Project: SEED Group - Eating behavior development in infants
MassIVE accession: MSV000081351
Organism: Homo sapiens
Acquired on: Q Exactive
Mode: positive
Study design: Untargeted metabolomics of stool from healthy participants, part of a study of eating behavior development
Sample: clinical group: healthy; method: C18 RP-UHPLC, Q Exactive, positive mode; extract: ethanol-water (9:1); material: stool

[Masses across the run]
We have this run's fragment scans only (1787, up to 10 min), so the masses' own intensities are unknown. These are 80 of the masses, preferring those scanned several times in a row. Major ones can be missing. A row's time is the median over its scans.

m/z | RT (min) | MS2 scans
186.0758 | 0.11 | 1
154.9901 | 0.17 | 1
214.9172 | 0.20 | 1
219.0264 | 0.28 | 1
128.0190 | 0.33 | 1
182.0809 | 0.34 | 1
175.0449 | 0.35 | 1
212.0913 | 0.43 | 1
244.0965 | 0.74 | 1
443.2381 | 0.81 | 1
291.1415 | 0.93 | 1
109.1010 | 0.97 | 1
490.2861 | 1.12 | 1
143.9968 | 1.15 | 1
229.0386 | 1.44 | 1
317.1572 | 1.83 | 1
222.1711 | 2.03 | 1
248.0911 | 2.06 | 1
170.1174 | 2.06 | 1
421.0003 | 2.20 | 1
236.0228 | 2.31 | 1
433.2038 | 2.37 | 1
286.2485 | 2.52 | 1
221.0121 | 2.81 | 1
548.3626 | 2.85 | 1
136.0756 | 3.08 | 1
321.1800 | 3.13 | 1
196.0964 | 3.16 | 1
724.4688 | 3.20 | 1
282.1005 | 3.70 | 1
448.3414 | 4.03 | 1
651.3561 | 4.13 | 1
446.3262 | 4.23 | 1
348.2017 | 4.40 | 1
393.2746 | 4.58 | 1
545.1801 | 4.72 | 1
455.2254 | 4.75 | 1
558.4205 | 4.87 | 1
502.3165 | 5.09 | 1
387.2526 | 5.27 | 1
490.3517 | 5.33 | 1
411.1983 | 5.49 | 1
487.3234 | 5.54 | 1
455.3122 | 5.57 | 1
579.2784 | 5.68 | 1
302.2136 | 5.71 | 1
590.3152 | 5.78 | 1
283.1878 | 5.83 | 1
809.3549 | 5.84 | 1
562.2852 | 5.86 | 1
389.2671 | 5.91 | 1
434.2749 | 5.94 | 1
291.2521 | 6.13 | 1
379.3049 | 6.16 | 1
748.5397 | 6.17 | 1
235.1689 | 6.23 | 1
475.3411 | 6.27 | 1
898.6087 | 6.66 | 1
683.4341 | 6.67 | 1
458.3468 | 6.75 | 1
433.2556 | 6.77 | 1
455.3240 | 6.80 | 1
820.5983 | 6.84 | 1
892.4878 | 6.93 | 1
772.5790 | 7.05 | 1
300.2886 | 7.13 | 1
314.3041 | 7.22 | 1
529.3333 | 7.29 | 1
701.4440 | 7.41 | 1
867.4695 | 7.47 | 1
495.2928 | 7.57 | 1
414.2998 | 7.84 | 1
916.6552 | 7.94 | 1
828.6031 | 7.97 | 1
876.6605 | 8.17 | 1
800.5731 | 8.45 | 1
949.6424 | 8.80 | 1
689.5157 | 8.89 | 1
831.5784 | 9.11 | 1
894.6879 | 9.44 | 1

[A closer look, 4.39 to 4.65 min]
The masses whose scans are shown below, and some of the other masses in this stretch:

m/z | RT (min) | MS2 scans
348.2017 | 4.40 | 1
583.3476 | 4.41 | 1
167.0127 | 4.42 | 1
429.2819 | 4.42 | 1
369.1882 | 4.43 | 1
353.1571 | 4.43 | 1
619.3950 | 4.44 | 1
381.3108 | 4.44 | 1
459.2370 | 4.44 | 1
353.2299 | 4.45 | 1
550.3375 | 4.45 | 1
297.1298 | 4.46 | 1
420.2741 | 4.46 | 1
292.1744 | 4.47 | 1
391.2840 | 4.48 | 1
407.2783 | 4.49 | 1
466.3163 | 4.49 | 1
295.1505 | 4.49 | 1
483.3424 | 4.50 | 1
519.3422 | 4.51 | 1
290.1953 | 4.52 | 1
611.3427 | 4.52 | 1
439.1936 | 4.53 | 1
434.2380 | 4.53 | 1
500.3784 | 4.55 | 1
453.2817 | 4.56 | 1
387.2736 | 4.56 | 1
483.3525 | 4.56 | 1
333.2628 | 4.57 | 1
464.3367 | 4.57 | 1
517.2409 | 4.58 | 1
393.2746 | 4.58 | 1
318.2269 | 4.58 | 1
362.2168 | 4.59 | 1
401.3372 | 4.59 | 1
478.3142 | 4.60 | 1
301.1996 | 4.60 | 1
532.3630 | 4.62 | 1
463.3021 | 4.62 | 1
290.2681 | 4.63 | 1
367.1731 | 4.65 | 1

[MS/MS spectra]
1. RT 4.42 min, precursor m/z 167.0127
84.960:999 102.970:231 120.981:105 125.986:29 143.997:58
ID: Likely inorganic or metal-containing ion.

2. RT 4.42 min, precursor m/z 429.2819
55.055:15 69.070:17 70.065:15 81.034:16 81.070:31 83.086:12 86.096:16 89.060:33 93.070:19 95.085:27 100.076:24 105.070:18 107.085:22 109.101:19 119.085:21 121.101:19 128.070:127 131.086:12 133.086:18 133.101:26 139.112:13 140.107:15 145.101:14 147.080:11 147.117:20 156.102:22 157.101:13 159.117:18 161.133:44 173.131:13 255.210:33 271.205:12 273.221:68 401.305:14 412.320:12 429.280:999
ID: By mass alone: 173.131 C13H17+, 161.133 C12H17+, 159.117 C12H15+, 157.101 C12H13+, 156.102 C8H14NO2+, 147.117 C11H15+, 145.101 C11H13+, 140.107 C8H14NO+, 131.086 C10H11+, 121.101 C9H13+, 119.085 C9H11+, 109.101 C8H13+, 107.085 C8H11+, 105.070 C8H9+, 95.085 C7H11+, 93.070 C7H9+, 89.060 C4H9O2+, 86.096 C5H12N+, 83.086 C6H11+, 81.070 C6H9+, 81.034 C5H5O+, 70.065 C4H8N+, 69.070 C5H9+, 55.055 C4H7+. Often a marker: 89.060 (polyethylene glycol unit); isomers are possible.

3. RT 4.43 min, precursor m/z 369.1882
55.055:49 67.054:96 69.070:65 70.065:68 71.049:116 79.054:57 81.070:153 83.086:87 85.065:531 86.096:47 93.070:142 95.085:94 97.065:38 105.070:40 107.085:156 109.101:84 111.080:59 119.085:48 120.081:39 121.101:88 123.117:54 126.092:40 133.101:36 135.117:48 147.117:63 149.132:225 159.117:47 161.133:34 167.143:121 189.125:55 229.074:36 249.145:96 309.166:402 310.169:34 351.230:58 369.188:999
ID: Losses from the precursor: C6H12O6 to 189.125. By mass alone: 161.133 C12H17+, 159.117 C12H15+, 149.132 C11H17+, 147.117 C11H15+, 135.117 C10H15+, 126.092 C7H12NO+, 123.117 C9H15+, 121.101 C9H13+, 120.081 C8H10N+, 119.085 C9H11+, 111.080 C7H11O+, 109.101 C8H13+, 107.085 C8H11+, 105.070 C8H9+, 95.085 C7H11+, 93.070 C7H9+, 86.096 C5H12N+, 85.065 C5H9O+, 83.086 C6H11+, 81.070 C6H9+, 79.054 C6H7+, 71.049 C4H7O+, 70.065 C4H8N+, 69.070 C5H9+, 67.054 C5H7+, 55.055 C4H7+.

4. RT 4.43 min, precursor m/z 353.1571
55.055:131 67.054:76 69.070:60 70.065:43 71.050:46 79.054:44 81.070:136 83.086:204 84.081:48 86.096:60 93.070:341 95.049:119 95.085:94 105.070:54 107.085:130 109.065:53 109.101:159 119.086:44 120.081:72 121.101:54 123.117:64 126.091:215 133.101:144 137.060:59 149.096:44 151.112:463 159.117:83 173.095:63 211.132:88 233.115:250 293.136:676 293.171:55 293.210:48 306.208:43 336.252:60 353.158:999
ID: Losses from the precursor: C2H4O2 to 293.136. By mass alone: 159.117 C12H15+, 151.112 C10H15O+, 149.096 C10H13O+, 126.091 C7H12NO+, 123.117 C9H15+, 121.101 C9H13+, 120.081 C8H10N+, 119.086 C9H11+, 109.101 C8H13+, 107.085 C8H11+, 105.070 C8H9+, 95.085 C7H11+, 93.070 C7H9+, 86.096 C5H12N+, 84.081 C5H10N+, 83.086 C6H11+, 81.070 C6H9+, 79.054 C6H7+, 71.050 C4H7O+, 70.065 C4H8N+, 69.070 C5H9+, 67.054 C5H7+, 55.055 C4H7+.

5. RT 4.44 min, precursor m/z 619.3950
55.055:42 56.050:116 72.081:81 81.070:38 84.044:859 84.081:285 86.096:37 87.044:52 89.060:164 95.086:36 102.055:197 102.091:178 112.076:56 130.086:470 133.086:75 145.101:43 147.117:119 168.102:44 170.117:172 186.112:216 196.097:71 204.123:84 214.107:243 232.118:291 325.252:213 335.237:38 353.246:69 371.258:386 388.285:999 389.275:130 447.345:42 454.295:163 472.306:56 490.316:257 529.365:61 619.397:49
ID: Tentative composition C34H55N2O8+. Another ion of the same compound would help confirm this.
Annotated peaks: 55.055: C4H7+ | 56.050: C3H6N+ | 72.081: C4H10N+ | 84.044: C4H6NO+ | 84.081: C5H10N+ | 87.044: C4H7O2+ | 102.055: C4H8NO2+ | 102.091: C5H12NO+ | 112.076: C6H10NO+ | 130.086: C6H12NO2+ | 145.101: C11H13+ | 147.117: C11H15+ | 168.102: C9H14NO2+ | 170.117: C9H16NO2+ | 186.112: C9H16NO3+ | 196.097: C10H14NO3+ | 204.123: C9H18NO4+ | 214.107: C10H16NO4+ | 232.118: C10H18NO5+ | 325.252: C23H33O+ | 353.246: C24H33O2+ | 371.258: C24H35O3+ | 388.285: C24H38NO3+ | 454.295: C28H40NO4+ loss of C6H15NO4 | 472.306: C28H42NO5+ loss of C6H13NO3 | 490.316: C28H44NO6+ loss of C6H11NO2 | 529.365: C31H49N2O5+ loss of C3H6O3 | 619.397: C34H55N2O8+ (precursor)

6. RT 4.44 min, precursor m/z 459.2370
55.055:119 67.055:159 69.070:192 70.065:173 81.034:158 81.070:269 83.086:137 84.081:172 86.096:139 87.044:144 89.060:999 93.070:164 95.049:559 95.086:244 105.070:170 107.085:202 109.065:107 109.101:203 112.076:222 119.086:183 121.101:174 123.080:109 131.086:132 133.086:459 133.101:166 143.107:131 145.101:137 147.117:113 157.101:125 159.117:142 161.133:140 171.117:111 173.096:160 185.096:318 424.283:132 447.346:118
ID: By mass alone: 171.117 C13H15+, 161.133 C12H17+, 159.117 C12H15+, 157.101 C12H13+, 147.117 C11H15+, 145.101 C11H13+, 143.107 C8H15O2+, 131.086 C10H11+, 121.101 C9H13+, 119.086 C9H11+, 112.076 C6H10NO+, 109.101 C8H13+, 107.085 C8H11+, 105.070 C8H9+, 95.086 C7H11+, 93.070 C7H9+, 89.060 C4H9O2+, 87.044 C4H7O2+, 86.096 C5H12N+, 84.081 C5H10N+, 83.086 C6H11+, 81.070 C6H9+, 81.034 C5H5O+, 70.065 C4H8N+, 69.070 C5H9+, 67.055 C5H7+, 55.055 C4H7+. Often a marker: 89.060 (polyethylene glycol unit), 84.081 (lysine or pipecolate immonium), 70.065 (proline immonium); isomers are possible.

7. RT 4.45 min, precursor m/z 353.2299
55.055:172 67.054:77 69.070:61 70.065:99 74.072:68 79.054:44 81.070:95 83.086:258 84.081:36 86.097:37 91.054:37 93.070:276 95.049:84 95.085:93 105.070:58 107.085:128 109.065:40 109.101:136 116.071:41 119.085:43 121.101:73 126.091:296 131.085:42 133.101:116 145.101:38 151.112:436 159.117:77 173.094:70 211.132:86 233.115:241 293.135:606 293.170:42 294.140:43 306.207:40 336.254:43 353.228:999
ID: By mass alone: 159.117 C12H15+, 151.112 C10H15O+, 145.101 C11H13+, 131.085 C10H11+, 121.101 C9H13+, 119.085 C9H11+, 116.071 C5H10NO2+, 109.101 C8H13+, 109.065 C7H9O+, 107.085 C8H11+, 105.070 C8H9+, 95.085 C7H11+, 93.070 C7H9+, 91.054 C7H7+, 86.097 C5H12N+, 84.081 C5H10N+, 83.086 C6H11+, 81.070 C6H9+, 79.054 C6H7+, 74.072 C2H8N3+, 70.065 C4H8N+, 69.070 C5H9+, 67.054 C5H7+, 55.055 C4H7+. Often a marker: 70.065 (proline immonium); isomers are possible.

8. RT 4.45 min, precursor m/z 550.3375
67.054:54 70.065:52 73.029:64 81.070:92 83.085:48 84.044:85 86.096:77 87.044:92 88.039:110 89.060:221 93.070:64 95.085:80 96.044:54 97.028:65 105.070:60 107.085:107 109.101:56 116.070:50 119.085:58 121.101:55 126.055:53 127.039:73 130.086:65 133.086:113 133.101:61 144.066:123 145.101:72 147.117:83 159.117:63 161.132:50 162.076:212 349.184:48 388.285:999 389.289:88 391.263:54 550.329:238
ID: Tentative composition C30H48NO8+.
Annotated peaks: 67.054: C5H7+ | 70.065: C4H8N+ | 73.029: C3H5O2+ | 81.070: C6H9+ | 83.085: C6H11+ | 84.044: C4H6NO+ | 86.096: C5H12N+ | 87.044: C4H7O2+ | 88.039: C3H6NO2+ | 93.070: C7H9+ | 95.085: C7H11+ | 96.044: C5H6NO+ | 97.028: C5H5O2+ | 105.070: C8H9+ | 107.085: C8H11+ | 109.101: C8H13+ | 116.070: C5H10NO2+ | 119.085: C9H11+ | 121.101: C9H13+ | 126.055: C6H8NO2+ | 127.039: C6H7O3+ | 130.086: C6H12NO2+ | 144.066: C6H10NO3+ | 145.101: C11H13+ | 147.117: C11H15+ | 159.117: C12H15+ | 161.132: C12H17+ | 162.076: C6H12NO4+ | 349.184: C16H29O8+ | 388.285: C24H38NO3+ loss of C6H10O5 | 391.263: C27H35O2+

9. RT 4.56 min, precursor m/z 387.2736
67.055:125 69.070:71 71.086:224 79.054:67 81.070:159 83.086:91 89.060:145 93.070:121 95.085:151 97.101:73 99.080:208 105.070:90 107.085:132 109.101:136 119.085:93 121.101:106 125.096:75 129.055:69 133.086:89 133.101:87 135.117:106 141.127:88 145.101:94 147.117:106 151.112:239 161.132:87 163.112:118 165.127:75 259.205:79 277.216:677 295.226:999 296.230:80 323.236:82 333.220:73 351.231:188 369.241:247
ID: C21H39O6+; most likely C21H38O6 as [M+H]+. No structure assigned.
Annotated peaks: 67.055: C5H7+ | 69.070: C5H9+ | 71.086: C5H11+ | 79.054: C6H7+ | 81.070: C6H9+ | 83.086: C6H11+ | 93.070: C7H9+ | 95.085: C7H11+ | 97.101: C7H13+ | 99.080: C6H11O+ | 105.070: C8H9+ | 107.085: C8H11+ | 109.101: C8H13+ | 119.085: C9H11+ | 121.101: C9H13+ | 125.096: C8H13O+ | 129.055: C6H9O3+ | 135.117: C10H15+ | 141.127: C9H17O+ | 145.101: C11H13+ | 147.117: C11H15+ | 151.112: C10H15O+ | 161.132: C12H17+ | 163.112: C11H15O+ | 165.127: C11H17O+ | 259.205: C18H27O+ | 277.216: C18H29O2+ | 295.226: C18H31O3+ loss of C3H8O3

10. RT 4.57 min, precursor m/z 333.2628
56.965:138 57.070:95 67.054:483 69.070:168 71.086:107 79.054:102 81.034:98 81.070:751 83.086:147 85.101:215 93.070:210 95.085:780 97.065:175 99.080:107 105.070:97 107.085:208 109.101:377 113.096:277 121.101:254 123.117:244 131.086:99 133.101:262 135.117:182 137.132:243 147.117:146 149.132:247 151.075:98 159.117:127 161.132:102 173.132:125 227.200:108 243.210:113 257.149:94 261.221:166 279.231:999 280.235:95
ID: Level 3: related to FA 18:1;O2, with +H2O (+18.0106 Da). (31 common, 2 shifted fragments) That gives C18H37O5+. Probably water added: a hydrated form, or a less dehydrated ion of the same compound; the site is not known. Treat the relationship as a lead only.
Annotated peaks: 57.070: C4H9+ | 67.054: C5H7+ | 69.070: C5H9+ | 71.086: C5H11+ | 79.054: C6H7+ | 81.070: C6H9+ | 83.086: C6H11+ | 85.101: C6H13+ | 93.070: C7H9+ | 95.085: C7H11+ | 97.065: C6H9O+ | 99.080: C6H11O+ | 107.085: C8H11+ | 109.101: C8H13+ | 113.096: C7H13O+ | 121.101: C9H13+ | 123.117: C9H15+ | 135.117: C10H15+ | 137.132: C10H17+ | 147.117: C11H15+ | 149.132: C11H17+ | 161.132: C12H17+ | 173.132: C13H17+ | 243.210: C18H27+ | 261.221: C18H29O+ | 279.231: C18H31O2+ loss of 3 H2O

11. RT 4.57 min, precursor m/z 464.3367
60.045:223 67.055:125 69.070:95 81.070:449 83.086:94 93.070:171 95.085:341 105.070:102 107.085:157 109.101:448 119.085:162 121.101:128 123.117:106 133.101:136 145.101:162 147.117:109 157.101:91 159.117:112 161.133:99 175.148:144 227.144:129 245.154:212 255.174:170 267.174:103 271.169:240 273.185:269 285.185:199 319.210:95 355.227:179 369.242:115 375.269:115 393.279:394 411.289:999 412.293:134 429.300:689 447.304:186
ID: The ion is C27H46NO5+.
Annotated peaks: 67.055: C5H7+ | 69.070: C5H9+ | 81.070: C6H9+ | 83.086: C6H11+ | 93.070: C7H9+ | 95.085: C7H11+ | 105.070: C8H9+ | 107.085: C8H11+ | 109.101: C8H13+ | 119.085: C9H11+ | 121.101: C9H13+ | 123.117: C9H15+ | 145.101: C11H13+ | 147.117: C11H15+ | 157.101: C12H13+ | 159.117: C12H15+ | 161.133: C12H17+ | 175.148: C13H19+ | 227.144: C16H19O+ | 245.154: C16H21O2+ | 255.174: C18H23O+ | 273.185: C18H25O2+ loss of C9H21NO3 | 369.242: C24H33O3+ | 375.269: C27H35O+ | 393.279: C27H37O2+ | 411.289: C27H39O3+ loss of 2 H2O + NH3 | 429.300: C27H41O4+ loss of H2O + NH3

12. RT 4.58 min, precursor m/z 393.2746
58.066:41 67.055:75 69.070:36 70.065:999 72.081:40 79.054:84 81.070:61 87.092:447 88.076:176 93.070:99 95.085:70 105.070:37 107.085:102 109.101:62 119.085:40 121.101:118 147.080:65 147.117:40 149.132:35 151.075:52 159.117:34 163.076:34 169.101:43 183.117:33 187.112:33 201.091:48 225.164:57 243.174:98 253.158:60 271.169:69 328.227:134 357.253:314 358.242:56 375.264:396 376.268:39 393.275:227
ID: The ion is C22H37N2O4+.
Annotated peaks: 58.066: C3H8N+ | 67.055: C5H7+ | 70.065: C4H8N+ | 72.081: C4H10N+ | 79.054: C6H7+ | 81.070: C6H9+ | 87.092: C4H11N2+ | 88.076: C4H10NO+ | 93.070: C7H9+ | 95.085: C7H11+ | 107.085: C8H11+ | 109.101: C8H13+ | 119.085: C9H11+ | 121.101: C9H13+ | 147.080: C10H11O+ | 147.117: C11H15+ | 151.075: C9H11O2+ | 169.101: C13H13+ | 201.091: C13H13O2+ | 243.174: C17H23O+ loss of C5H14N2O3 | 328.227: C21H30NO2+ | 357.253: C22H33N2O2+ loss of 2 H2O | 375.264: C22H35N2O3+ loss of H2O | 393.275: C22H37N2O4+ (precursor)

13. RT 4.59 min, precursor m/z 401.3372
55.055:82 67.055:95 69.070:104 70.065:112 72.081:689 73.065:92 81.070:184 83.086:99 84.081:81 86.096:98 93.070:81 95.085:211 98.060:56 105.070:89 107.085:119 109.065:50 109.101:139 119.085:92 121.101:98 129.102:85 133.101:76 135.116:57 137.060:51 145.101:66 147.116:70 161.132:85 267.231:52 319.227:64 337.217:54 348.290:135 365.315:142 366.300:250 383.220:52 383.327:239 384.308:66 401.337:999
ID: C22H45N2O4+; most likely C22H44N2O4 as [M+H]+. No structure assigned.
Annotated peaks: 55.055: C4H7+ | 67.055: C5H7+ | 69.070: C5H9+ | 70.065: C4H8N+ | 72.081: C4H10N+ | 73.065: C4H9O+ | 81.070: C6H9+ | 83.086: C6H11+ | 84.081: C5H10N+ | 86.096: C5H12N+ | 93.070: C7H9+ | 95.085: C7H11+ | 98.060: C5H8NO+ | 105.070: C8H9+ | 107.085: C8H11+ | 109.065: C7H9O+ | 109.101: C8H13+ | 119.085: C9H11+ | 121.101: C9H13+ | 129.102: C6H13N2O+ | 135.116: C10H15+ | 137.060: C8H9O2+ | 145.101: C11H13+ | 147.116: C11H15+ | 161.132: C12H17+ | 267.231: C17H31O2+ loss of C5H14N2O2 | 348.290: C22H38NO2+ loss of 2 H2O + NH3 | 365.315: C22H41N2O2+ loss of 2 H2O | 366.300: C22H40NO3+ loss of H2O + NH3 | 383.327: C22H43N2O3+ loss of H2O | 401.337: C22H45N2O4+ (precursor)

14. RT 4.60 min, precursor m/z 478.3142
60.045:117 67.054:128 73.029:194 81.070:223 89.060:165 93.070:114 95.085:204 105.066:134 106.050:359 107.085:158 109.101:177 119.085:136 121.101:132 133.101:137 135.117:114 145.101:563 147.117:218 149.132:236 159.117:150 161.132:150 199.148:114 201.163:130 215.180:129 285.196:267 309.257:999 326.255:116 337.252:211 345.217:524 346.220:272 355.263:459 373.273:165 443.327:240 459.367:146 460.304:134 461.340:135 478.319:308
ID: C27H44NO6+; most likely C27H43NO6 as [M+H]+. No structure assigned. Likely class: Steroids and steroid derivatives.
Candidates for C27H43NO6 [M+H]+, with the chance of each: CC(CCC(=O)NC(CO)C(=O)O)C1CCC2C3CCC4CC(O)CCC4(C)C3CC(=O)C12C (in silico) 15% | none of these 85%
Annotated peaks: 60.045: C2H6NO+ | 67.054: C5H7+ | 73.029: C3H5O2+ | 81.070: C6H9+ | 93.070: C7H9+ | 95.085: C7H11+ | 106.050: C3H8NO3+ | 107.085: C8H11+ | 109.101: C8H13+ | 119.085: C9H11+ | 121.101: C9H13+ | 135.117: C10H15+ | 145.101: C11H13+ | 147.117: C11H15+ | 149.132: C11H17+ | 159.117: C12H15+ | 161.132: C12H17+ | 199.148: C15H19+ | 201.163: C15H21+ | 215.180: C16H23+ | 309.257: C23H33+ loss of C4H11NO6 | 337.252: C24H33O+ | 346.220: C17H32NO6+ loss of C10H12 | 355.263: C24H35O2+ loss of C3H9NO4 | 373.273: C24H37O3+ loss of C3H7NO3 | 460.304: C27H42NO5+ loss of H2O | 478.319: C27H44NO6+ (precursor)

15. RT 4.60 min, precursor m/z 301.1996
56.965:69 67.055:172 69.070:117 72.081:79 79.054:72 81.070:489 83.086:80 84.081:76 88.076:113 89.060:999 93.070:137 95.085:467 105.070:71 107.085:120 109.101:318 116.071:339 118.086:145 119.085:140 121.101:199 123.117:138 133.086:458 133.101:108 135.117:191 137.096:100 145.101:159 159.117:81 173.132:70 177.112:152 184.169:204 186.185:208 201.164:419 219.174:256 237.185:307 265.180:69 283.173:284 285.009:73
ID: C16H29O5+; most likely C16H28O5 as [M+H]+. No structure assigned.
Annotated peaks: 67.055: C5H7+ | 69.070: C5H9+ | 79.054: C6H7+ | 81.070: C6H9+ | 83.086: C6H11+ | 89.060: C4H9O2+ | 93.070: C7H9+ | 95.085: C7H11+ | 105.070: C8H9+ | 107.085: C8H11+ loss of C8H18O5 | 109.101: C8H13+ loss of C8H16O5 | 119.085: C9H11+ | 121.101: C9H13+ loss of C7H16O5 | 123.117: C9H15+ loss of C7H14O5 | 135.117: C10H15+ loss of C6H14O5 | 137.096: C9H13O+ loss of C7H16O4 | 145.101: C11H13+ | 159.117: C12H15+ | 173.132: C13H17+ | 177.112: C8H17O4+ loss of C8H12O | 201.164: C15H21+ | 219.174: C15H23O+ | 237.185: C15H25O2+ loss of CH2O2 + H2O | 265.180: C16H25O3+ loss of 2 H2O

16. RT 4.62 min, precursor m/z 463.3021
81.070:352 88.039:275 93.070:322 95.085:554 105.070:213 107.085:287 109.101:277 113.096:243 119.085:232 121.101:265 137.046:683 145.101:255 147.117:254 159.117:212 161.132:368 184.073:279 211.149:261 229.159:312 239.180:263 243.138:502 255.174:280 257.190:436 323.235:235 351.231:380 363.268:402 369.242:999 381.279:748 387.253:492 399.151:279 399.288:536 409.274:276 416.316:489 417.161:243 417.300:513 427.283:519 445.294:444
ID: Tentative composition C27H43O6+. A better scan would help confirm this.
Annotated peaks: 81.070: C6H9+ | 93.070: C7H9+ | 95.085: C7H11+ | 105.070: C8H9+ | 107.085: C8H11+ | 109.101: C8H13+ | 113.096: C7H13O+ | 119.085: C9H11+ | 121.101: C9H13+ | 145.101: C11H13+ | 147.117: C11H15+ | 159.117: C12H15+ | 161.132: C12H17+ | 211.149: C16H19+ | 229.159: C16H21O+ | 239.180: C18H23+ | 243.138: C16H19O2+ | 255.174: C18H23O+ | 257.190: C18H25O+ | 351.231: C24H31O2+ | 363.268: C26H35O+ | 369.242: C24H33O3+ | 381.279: C26H37O2+ | 387.253: C24H35O4+ loss of C3H8O2 | 399.288: C26H39O3+ loss of CH2O2 + H2O | 409.274: C27H37O3+ loss of 3 H2O | 417.300: C26H41O4+ loss of CH2O2 | 427.283: C27H39O4+ loss of 2 H2O | 445.294: C27H41O5+ loss of H2O

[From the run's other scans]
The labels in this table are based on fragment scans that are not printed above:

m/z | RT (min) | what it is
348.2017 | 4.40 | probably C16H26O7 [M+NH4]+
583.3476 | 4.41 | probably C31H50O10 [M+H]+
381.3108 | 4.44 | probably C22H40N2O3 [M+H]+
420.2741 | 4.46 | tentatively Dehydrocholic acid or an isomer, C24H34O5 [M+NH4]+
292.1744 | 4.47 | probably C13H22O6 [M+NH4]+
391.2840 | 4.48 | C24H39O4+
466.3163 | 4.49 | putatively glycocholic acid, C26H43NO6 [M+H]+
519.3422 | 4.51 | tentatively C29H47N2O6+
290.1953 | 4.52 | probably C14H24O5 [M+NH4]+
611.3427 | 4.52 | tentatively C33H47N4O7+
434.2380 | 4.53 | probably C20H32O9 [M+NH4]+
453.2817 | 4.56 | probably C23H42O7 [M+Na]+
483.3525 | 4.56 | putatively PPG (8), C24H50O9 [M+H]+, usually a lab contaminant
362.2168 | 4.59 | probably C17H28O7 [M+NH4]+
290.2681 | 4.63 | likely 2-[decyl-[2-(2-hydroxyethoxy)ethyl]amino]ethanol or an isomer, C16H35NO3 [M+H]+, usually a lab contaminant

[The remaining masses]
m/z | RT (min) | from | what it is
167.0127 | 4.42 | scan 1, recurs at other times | probably an inorganic or metal-containing ion (perhaps background, or a peak's tail)
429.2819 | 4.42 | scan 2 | not assigned
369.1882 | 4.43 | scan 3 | not assigned
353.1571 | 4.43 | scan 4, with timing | probably [M+Na]+ of the molecule that gives 348.2017 (C16H26O7)
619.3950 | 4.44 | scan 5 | tentatively C34H55N2O8+
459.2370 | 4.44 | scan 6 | not assigned
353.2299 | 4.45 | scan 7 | not assigned
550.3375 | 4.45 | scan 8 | tentatively C30H48NO8+
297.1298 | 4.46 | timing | probably [M+Na]+ of the molecule that gives 292.1744 (C13H22O6)
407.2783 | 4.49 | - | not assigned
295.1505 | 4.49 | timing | probably [M+Na]+ of the molecule that gives 290.1953 (C14H24O5)
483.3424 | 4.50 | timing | probably [M+NH4]+ of the molecule that gives 466.3163 (putatively glycocholic acid)
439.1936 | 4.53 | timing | probably [M+Na]+ of the molecule that gives 434.2380 (C20H32O9)
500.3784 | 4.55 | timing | probably [M+NH4]+ of the molecule that gives 483.3525 (putatively PPG (8)), usually a lab contaminant
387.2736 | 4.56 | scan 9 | probably C21H38O6 [M+H]+
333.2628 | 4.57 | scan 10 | C18H37O5+
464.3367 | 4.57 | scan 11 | C27H46NO5+
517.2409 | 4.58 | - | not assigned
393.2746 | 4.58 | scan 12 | C22H37N2O4+
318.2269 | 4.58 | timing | probably [M+NH4]+ of the molecule that gives 301.1996 (C16H28O5)
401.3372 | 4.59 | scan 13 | probably C22H44N2O4 [M+H]+
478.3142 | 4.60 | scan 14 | probably C27H43NO6 [M+H]+
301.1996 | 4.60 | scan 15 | probably C16H28O5 [M+H]+
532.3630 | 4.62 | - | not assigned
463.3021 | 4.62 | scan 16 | tentatively C27H43O6+
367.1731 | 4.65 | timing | probably [M+Na]+ of the molecule that gives 362.2168 (C17H28O7)

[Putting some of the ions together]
- At 4.40 min, 2 masses probably come from one molecule, C16H26O7: 348.2017 [M+NH4]+ and 353.1571 [M+Na]+.
- At 4.47 min, 2 masses probably come from one molecule, C13H22O6: 292.1744 [M+NH4]+ and 297.1298 [M+Na]+.
- At 4.49 min, 2 masses probably come from one molecule, putatively glycocholic acid (C26H43NO6): 466.3163 [M+H]+ and 483.3424 [M+NH4]+.
- At 4.52 min, 2 masses probably come from one molecule, C14H24O5: 290.1953 [M+NH4]+ and 295.1505 [M+Na]+.
- At 4.53 min, 2 masses probably come from one molecule, C20H32O9: 434.2380 [M+NH4]+ and 439.1936 [M+Na]+.
- At 4.56 min, 2 masses probably come from one molecule, putatively PPG (8) (C24H50O9), usually a lab contaminant: 483.3525 [M+H]+ and 500.3784 [M+NH4]+.
- At 4.59 min, 2 masses probably come from one molecule, C17H28O7: 362.2168 [M+NH4]+ and 367.1731 [M+Na]+.
- At 4.60 min, 2 masses probably come from one molecule, C16H28O5: 301.1996 [M+H]+ and 318.2269 [M+NH4]+.